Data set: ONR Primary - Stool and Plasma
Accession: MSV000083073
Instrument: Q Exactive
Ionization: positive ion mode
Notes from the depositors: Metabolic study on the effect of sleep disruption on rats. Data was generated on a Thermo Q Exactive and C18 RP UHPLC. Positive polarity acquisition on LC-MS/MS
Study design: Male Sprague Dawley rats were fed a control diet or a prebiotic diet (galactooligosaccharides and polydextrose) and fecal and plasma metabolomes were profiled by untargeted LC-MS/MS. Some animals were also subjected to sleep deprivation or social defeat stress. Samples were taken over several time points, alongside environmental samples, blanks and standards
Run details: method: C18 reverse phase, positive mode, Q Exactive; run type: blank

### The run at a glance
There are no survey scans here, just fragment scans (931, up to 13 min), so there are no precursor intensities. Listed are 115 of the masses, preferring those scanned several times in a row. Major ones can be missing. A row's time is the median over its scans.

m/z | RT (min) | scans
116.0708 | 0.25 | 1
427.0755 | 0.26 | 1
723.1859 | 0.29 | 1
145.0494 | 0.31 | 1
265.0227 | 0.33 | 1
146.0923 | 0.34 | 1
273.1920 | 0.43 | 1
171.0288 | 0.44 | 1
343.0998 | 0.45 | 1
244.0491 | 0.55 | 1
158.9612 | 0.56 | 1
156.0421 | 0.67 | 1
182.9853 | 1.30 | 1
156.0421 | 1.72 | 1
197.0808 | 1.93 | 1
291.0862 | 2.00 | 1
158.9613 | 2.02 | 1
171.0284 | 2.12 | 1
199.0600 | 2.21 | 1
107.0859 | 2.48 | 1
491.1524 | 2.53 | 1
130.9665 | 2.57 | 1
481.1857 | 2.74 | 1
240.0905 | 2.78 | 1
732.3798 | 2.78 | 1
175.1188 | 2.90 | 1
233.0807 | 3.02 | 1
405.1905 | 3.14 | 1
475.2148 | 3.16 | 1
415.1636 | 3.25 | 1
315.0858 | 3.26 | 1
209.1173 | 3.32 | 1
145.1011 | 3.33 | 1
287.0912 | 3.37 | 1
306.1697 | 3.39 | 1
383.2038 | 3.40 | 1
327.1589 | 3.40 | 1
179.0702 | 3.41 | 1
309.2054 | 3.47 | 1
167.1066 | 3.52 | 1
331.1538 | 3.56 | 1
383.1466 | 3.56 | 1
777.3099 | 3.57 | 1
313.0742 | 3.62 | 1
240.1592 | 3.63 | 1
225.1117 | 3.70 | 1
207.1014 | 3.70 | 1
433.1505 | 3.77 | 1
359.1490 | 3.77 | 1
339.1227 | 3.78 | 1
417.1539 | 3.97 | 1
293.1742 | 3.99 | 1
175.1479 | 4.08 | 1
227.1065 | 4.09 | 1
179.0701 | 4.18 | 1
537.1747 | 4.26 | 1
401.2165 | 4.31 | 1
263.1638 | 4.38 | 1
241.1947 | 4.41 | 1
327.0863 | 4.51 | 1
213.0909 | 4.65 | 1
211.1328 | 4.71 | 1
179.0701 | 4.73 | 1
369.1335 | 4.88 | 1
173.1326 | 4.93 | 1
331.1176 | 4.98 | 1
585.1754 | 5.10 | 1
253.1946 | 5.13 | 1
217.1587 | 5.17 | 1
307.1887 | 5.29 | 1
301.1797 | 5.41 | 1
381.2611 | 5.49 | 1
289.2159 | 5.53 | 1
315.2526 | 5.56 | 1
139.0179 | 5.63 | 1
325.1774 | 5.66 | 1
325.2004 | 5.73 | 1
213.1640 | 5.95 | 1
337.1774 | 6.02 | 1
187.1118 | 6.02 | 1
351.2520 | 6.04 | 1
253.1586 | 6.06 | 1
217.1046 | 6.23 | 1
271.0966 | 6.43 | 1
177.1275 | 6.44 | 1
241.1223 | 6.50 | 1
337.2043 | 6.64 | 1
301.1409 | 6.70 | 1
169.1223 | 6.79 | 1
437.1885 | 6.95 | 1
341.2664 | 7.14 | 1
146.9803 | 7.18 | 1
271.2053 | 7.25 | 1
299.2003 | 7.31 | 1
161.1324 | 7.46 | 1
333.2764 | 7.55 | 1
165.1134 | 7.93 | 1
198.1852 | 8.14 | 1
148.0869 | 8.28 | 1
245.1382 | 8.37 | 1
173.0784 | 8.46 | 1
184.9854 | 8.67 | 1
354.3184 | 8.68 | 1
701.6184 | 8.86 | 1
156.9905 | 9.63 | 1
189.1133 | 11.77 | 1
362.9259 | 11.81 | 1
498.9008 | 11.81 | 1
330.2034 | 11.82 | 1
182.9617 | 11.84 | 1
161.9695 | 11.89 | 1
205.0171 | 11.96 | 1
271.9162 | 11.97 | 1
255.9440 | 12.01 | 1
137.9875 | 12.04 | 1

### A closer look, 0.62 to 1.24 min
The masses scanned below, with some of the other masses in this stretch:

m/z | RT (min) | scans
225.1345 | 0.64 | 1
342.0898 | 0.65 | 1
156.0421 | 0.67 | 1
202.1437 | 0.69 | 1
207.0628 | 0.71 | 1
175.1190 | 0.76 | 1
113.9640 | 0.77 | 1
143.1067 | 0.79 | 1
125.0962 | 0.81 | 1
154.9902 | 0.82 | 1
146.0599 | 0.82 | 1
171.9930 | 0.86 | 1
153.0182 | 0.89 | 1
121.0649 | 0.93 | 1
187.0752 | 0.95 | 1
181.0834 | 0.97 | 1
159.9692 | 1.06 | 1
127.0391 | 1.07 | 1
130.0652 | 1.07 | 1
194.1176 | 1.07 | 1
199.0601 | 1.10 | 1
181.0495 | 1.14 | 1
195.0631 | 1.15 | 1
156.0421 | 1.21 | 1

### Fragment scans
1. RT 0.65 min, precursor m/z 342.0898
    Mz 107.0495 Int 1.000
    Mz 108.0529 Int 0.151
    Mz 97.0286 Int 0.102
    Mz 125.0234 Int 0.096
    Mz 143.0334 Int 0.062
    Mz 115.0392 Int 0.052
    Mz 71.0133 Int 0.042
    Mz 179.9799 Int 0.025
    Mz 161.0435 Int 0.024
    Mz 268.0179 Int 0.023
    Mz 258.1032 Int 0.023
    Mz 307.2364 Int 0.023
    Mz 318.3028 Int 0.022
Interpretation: Small ions: 125.0234 C6H5O3+, 115.0392 C5H7O3+, 107.0495 C7H7O+, 97.0286 C5H5O2+. Ranked ion formulas (unconfirmed): C17H16N3O3S+, score 0.16.

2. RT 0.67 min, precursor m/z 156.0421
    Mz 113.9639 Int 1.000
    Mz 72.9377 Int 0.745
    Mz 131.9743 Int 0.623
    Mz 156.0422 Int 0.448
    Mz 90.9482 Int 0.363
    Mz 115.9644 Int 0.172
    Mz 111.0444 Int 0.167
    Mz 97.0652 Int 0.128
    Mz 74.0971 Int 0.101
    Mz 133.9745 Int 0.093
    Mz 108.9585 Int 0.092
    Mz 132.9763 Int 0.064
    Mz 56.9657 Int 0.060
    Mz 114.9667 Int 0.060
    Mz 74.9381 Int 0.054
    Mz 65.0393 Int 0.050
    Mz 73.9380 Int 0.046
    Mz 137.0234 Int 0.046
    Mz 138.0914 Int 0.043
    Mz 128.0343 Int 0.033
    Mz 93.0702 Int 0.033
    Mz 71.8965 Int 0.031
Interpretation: Small ions: 111.0444 C6H7O2+.

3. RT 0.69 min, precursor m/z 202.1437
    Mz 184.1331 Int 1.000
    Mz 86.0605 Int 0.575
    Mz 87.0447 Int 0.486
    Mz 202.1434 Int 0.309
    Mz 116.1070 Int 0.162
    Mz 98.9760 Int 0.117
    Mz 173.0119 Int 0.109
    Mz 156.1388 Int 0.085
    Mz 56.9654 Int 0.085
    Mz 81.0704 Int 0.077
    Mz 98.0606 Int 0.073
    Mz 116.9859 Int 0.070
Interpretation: C10H20NO3+; most likely C10H19NO3 as [M+H]+. No structure assigned. (p = 0.89).
Peak assignments: m/z 202.1434 C10H20NO3+ (precursor) | m/z 184.1331 C10H18NO2+ (H2O lost) | m/z 156.1388 C9H18NO+ (CH2O2 lost) | m/z 116.1070 C6H14NO+ (C4H6O2 lost) | m/z 98.0606 C5H8NO+ | m/z 87.0447 C4H7O2+ | m/z 86.0605 C4H8NO+ | m/z 81.0704 C6H9+

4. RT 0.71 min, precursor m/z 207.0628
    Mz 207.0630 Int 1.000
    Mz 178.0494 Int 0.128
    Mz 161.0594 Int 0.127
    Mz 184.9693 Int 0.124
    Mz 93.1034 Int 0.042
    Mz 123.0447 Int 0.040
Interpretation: Ion formula probably C9H12NaO4+. Another ion of the same compound would help confirm this.

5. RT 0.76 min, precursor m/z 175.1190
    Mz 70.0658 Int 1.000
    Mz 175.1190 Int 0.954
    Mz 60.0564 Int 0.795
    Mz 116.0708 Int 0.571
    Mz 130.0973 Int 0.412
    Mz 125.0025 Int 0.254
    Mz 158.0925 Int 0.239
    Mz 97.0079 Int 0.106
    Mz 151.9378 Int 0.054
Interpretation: Tentatively Arginine, NC(N)=NCCCC(N)C(=O)O (C6H14N4O2, [M+H]+). (p = 0.68). Likely class: Carboxylic acids and derivatives.
Peak assignments: m/z 175.1190 C6H15N4O2+ (precursor) | m/z 158.0925 C6H12N3O2+ (NH3 lost) | m/z 130.0973 C5H12N3O+ (CH3NO lost) | m/z 116.0708 C5H10NO2+ (CH5N3 lost) | m/z 70.0658 C4H8N+
Chance of each structure for C6H14N4O2 [M+H]+: Arginine, NC(N)=NCCCC(N)C(=O)O 68% | not listed 32%

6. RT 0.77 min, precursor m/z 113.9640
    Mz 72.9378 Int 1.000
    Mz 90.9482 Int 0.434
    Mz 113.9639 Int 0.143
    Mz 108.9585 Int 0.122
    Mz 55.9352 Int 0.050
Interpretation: Probably not a sample metabolite as such: iron adduct ion, FeC2H4NO+. (p = 0.97)

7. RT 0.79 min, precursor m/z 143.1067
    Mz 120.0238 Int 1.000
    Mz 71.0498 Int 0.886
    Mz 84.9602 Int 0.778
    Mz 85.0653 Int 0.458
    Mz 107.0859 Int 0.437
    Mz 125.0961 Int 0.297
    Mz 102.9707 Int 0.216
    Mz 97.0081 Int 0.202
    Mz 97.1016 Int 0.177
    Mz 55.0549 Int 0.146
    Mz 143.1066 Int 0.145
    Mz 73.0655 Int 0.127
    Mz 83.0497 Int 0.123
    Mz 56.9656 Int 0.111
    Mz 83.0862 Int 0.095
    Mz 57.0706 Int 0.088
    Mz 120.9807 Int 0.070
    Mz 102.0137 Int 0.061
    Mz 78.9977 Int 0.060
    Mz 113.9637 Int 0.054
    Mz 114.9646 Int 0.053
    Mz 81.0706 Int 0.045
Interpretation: Ion formula C8H15O2+; adduct and structure open. (p = 0.94).
Peak assignments: m/z 143.1066 C8H15O2+ (precursor) | m/z 125.0961 C8H13O+ (H2O lost) | m/z 107.0859 C8H11+ (2 H2O lost) | m/z 97.1016 C7H13+ (CH2O2 lost) | m/z 85.0653 C5H9O+ (C3H6O lost) | m/z 83.0862 C6H11+ (C2H4O2 lost) | m/z 83.0497 C5H7O+ (C3H8O lost) | m/z 81.0706 C6H9+ (C2H6O2 lost) | m/z 73.0655 C4H9O+ (C4H6O lost) | m/z 71.0498 C4H7O+ (C4H8O lost) | m/z 57.0706 C4H9+ (C4H6O2 lost) | m/z 55.0549 C4H7+ (C4H8O2 lost)

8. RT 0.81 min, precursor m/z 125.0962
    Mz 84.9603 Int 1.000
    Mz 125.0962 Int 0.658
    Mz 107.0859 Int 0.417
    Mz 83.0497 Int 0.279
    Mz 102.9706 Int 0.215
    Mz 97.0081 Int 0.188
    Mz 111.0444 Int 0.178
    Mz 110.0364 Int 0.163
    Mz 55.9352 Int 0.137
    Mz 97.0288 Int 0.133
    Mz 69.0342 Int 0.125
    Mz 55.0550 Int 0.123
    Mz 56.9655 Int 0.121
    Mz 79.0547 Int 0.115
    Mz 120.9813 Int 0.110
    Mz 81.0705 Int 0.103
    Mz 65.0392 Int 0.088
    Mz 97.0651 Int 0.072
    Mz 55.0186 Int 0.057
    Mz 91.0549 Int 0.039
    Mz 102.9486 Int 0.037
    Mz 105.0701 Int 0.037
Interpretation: C8H13O+; most likely C8H12O as [M+H]+. No structure assigned. Some main peaks are unassigned, so the spectrum may be mixed.

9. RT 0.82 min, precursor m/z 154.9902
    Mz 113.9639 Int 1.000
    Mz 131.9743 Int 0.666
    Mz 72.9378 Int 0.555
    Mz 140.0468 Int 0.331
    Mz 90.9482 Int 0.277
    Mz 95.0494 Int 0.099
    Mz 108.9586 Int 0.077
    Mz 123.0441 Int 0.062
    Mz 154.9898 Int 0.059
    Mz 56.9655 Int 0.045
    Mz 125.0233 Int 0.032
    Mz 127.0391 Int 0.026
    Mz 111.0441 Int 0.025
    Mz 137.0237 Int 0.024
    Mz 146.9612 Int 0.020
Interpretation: Reads as inorganic or metal-containing ion. (p = 0.80)

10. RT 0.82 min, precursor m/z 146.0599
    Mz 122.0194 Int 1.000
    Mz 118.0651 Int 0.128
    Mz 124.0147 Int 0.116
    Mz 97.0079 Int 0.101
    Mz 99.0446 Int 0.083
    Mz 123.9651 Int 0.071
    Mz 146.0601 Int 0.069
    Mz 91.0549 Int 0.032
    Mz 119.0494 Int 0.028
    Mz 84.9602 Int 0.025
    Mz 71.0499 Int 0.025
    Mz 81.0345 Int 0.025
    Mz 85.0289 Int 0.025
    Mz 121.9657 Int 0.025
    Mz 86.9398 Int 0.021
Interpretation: Ion formula C9H8NO+; adduct and structure open. A better scan would help confirm this. Some main peaks are unassigned, so the spectrum may be mixed.

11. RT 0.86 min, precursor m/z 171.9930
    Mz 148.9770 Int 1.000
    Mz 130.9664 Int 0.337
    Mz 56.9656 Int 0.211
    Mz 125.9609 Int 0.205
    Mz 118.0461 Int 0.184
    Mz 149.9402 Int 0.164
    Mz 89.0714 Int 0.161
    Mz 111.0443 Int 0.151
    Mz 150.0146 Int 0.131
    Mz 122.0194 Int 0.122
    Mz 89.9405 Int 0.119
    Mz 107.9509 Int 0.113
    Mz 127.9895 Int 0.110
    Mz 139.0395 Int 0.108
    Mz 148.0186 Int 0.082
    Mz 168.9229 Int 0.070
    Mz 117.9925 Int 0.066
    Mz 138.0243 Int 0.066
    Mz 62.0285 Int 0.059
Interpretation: Reads as inorganic or metal-containing ion. (p = 0.80)

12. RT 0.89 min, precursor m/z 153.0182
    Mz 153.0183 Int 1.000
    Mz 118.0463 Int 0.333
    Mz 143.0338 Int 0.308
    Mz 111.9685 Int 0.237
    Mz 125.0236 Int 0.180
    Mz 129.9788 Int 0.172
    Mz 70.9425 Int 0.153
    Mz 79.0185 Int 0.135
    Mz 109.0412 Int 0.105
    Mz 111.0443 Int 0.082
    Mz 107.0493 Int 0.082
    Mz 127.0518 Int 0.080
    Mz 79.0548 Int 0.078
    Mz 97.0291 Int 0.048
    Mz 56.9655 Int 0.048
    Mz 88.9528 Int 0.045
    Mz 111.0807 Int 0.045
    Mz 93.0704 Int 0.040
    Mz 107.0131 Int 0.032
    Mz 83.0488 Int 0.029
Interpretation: Ion formula probably C7H5O4+.

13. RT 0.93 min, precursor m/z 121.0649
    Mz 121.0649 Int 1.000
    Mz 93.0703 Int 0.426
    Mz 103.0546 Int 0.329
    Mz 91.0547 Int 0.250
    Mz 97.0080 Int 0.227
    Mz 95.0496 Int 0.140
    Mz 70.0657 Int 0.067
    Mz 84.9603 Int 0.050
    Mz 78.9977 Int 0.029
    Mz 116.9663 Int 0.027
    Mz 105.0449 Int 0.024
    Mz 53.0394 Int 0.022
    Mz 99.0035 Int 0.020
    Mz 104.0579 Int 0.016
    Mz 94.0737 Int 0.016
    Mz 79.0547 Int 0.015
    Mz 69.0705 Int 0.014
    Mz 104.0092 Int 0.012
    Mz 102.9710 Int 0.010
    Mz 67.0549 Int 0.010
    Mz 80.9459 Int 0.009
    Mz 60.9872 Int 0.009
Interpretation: Precursor loses H2O to 103.0546, CO to 93.0703, CH2O to 91.0547. Small ions: 105.0449 C6H5N2+, 103.0546 C8H7+, 95.0496 C6H7O+, 93.0703 C7H9+, 91.0547 C7H7+. Commonly read as 91.0547 (benzyl or tropylium), though other structures fit.

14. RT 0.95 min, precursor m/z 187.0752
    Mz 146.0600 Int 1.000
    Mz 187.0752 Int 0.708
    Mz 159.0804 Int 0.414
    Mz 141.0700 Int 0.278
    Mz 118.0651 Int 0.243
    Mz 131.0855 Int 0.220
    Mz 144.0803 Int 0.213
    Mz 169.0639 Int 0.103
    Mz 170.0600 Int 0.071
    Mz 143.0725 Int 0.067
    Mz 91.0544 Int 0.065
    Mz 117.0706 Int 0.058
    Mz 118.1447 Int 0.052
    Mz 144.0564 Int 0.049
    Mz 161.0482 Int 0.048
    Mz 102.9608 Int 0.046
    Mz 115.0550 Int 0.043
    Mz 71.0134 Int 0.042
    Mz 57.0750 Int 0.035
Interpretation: Ion formula probably C12H11O2+. The call may need more than this one scan.

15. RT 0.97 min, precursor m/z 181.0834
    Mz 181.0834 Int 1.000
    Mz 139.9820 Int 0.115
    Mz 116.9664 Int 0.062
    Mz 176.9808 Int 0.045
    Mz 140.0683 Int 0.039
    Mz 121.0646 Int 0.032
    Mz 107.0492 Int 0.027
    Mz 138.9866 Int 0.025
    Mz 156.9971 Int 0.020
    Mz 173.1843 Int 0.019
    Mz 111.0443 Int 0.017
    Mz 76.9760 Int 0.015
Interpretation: Small ions: 111.0443 C6H7O2+, 107.0492 C7H7O+.

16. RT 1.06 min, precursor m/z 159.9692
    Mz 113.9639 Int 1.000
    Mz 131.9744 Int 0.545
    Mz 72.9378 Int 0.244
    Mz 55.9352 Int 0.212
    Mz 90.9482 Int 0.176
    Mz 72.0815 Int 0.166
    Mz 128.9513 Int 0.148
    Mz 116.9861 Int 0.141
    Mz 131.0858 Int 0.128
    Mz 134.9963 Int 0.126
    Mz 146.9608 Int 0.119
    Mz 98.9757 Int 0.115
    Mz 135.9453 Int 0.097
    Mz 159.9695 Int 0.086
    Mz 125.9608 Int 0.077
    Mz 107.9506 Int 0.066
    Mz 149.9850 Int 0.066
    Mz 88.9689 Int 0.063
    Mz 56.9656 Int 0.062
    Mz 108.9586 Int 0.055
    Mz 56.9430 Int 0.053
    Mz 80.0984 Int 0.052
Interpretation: Reads as inorganic or metal-containing ion. (p = 0.80)

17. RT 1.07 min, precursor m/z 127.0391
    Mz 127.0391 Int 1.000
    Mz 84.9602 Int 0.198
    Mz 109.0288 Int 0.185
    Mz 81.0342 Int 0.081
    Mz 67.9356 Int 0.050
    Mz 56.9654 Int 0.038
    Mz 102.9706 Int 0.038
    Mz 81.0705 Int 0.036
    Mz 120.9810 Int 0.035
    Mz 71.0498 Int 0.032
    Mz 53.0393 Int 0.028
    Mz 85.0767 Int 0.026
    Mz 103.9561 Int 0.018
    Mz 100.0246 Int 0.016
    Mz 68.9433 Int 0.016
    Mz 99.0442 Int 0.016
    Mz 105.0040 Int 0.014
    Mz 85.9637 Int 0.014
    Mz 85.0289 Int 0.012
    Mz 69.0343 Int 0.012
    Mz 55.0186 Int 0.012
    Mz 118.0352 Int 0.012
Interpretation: Ion formula C6H7O3+; adduct and structure open.

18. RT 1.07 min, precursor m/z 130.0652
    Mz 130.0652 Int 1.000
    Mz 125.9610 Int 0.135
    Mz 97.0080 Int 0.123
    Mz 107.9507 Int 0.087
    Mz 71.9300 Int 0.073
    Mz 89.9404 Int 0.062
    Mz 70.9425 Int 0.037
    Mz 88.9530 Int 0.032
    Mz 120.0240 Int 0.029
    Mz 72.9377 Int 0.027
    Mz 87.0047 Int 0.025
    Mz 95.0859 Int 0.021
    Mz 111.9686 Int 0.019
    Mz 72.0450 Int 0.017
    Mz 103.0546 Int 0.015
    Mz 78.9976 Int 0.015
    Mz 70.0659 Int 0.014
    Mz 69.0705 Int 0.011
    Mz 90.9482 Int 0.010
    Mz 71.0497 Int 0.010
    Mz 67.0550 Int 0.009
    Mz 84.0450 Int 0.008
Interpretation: Ion formula probably C9H8N+.

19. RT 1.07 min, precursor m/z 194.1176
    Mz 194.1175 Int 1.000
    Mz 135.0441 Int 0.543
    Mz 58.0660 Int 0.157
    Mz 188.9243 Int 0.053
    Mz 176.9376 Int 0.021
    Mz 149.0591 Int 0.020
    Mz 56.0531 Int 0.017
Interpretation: C11H16NO2+; most likely C11H16NO2 as [M]+. No structure assigned. (p = 0.76).
Peak assignments: m/z 194.1175 C11H16NO2+ (precursor) | m/z 135.0441 C8H7O2+ (C3H9N lost) | m/z 58.0660 C3H8N+
Chance of each structure for C11H16NO2 [M]+: (4-carboxyphenyl)methyl-trimethylazanium, C[N+](C)(C)Cc1ccc(C(=O)O)cc1 48% | (3-carboxyphenyl)methyl-trimethylazanium, C[N+](C)(C)Cc1cccc(C(=O)O)c1 3% | not listed 49%

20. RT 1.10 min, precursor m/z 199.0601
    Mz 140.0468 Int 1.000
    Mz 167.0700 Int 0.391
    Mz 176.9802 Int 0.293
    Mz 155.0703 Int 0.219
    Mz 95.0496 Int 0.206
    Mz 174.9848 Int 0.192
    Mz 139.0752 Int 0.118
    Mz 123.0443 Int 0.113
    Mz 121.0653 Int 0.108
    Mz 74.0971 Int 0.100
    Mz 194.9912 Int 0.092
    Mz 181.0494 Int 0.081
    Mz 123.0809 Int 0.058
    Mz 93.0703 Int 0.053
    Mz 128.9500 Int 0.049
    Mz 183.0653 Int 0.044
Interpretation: Tentatively Syringic acid, COc1cc(C(=O)O)cc(OC)c1O or a related isomer (C9H10O5, [M+H]+). (p = 0.56). Likely class: Benzene and substituted derivatives.
Peak assignments: m/z 181.0494 C9H9O4+ (H2O lost) | m/z 155.0703 C8H11O3+ (CO2 lost) | m/z 140.0468 C7H8O3+• | m/z 123.0443 C7H7O2+ (C2H4O3 lost) | m/z 121.0653 C8H9O+ (CH2O4 lost) | m/z 95.0496 C6H7O+ | m/z 93.0703 C7H9+
Chance of each structure for C9H10O5 [M+H]+: Syringic acid, COc1cc(C(=O)O)cc(OC)c1O 13% | 3-Hydroxy-4,5-dimethoxybenzoic acid, COc1cc(C(=O)O)cc(O)c1OC 13% | not listed 74%

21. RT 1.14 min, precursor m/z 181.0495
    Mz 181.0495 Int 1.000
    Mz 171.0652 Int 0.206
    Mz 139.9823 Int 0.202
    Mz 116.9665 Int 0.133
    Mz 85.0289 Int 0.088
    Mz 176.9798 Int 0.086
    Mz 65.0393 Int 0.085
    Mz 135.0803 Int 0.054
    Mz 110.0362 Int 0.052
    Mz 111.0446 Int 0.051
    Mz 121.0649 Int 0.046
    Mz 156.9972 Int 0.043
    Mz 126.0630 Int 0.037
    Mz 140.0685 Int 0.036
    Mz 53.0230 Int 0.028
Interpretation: C9H9O4+; most likely C9H8O4 as [M+H]+. No structure assigned.

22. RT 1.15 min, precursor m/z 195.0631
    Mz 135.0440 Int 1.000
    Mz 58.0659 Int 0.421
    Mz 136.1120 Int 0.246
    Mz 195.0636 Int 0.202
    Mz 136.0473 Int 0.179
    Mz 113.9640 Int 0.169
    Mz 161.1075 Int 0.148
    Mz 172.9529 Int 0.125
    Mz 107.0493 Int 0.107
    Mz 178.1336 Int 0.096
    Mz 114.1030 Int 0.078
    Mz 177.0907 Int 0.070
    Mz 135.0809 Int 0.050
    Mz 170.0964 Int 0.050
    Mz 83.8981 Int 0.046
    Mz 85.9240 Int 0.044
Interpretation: Small ions: 114.1030 C5H12N3+.

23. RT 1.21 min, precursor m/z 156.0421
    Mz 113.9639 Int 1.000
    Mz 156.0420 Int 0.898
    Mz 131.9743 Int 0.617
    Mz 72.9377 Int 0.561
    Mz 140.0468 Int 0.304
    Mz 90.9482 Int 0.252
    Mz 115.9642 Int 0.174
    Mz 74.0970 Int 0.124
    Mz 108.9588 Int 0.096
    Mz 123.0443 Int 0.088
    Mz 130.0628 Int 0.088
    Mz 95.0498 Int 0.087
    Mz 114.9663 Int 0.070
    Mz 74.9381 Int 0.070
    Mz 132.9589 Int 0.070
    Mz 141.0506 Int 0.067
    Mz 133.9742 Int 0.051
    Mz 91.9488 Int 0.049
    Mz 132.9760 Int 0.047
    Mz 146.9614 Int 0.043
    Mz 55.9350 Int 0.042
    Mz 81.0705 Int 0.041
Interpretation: Ion formula C8H7NNaO+; adduct and structure open. Another ion of the same compound would help confirm this. Some main peaks are unassigned, so the spectrum may be mixed.

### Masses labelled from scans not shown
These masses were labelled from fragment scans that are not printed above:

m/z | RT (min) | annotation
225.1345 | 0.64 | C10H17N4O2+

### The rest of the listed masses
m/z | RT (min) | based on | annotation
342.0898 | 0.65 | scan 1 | unassigned
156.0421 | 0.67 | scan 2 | unassigned
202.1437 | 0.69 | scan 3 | probably C10H19NO3 [M+H]+
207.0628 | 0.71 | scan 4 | tentatively C9H12NaO4+
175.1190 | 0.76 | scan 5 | tentatively Arginine, C6H14N4O2 [M+H]+
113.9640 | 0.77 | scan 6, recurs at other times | probably an iron adduct ion (perhaps background, or a peak's tail)
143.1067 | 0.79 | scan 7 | C8H15O2+
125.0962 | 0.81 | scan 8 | probably C8H12O [M+H]+ (the spectrum may be mixed)
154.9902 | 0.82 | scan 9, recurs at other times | probably an inorganic or metal-containing ion (perhaps background, or a peak's tail)
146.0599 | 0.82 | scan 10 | probably C9H8NO+ (the spectrum may be mixed)
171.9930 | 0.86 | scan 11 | probably an inorganic or metal-containing ion
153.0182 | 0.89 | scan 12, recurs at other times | tentatively C7H5O4+ (perhaps background, or a peak's tail)
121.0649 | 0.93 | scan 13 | unassigned
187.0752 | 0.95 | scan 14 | tentatively C12H11O2+
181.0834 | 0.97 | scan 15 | unassigned
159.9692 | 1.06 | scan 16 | probably an inorganic or metal-containing ion
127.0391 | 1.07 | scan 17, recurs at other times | probably C6H7O3+ (perhaps background, or a peak's tail)
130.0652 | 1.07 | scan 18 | tentatively C9H8N+
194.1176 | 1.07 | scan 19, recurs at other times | probably C11H16NO2 [M]+ (perhaps background, or a peak's tail)
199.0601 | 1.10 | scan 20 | tentatively Syringic acid or an isomer, C9H10O5 [M+H]+
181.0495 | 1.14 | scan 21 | probably C9H8O4 [M+H]+
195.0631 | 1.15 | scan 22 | unassigned
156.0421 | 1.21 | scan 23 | probably C8H7NNaO+ (the spectrum may be mixed)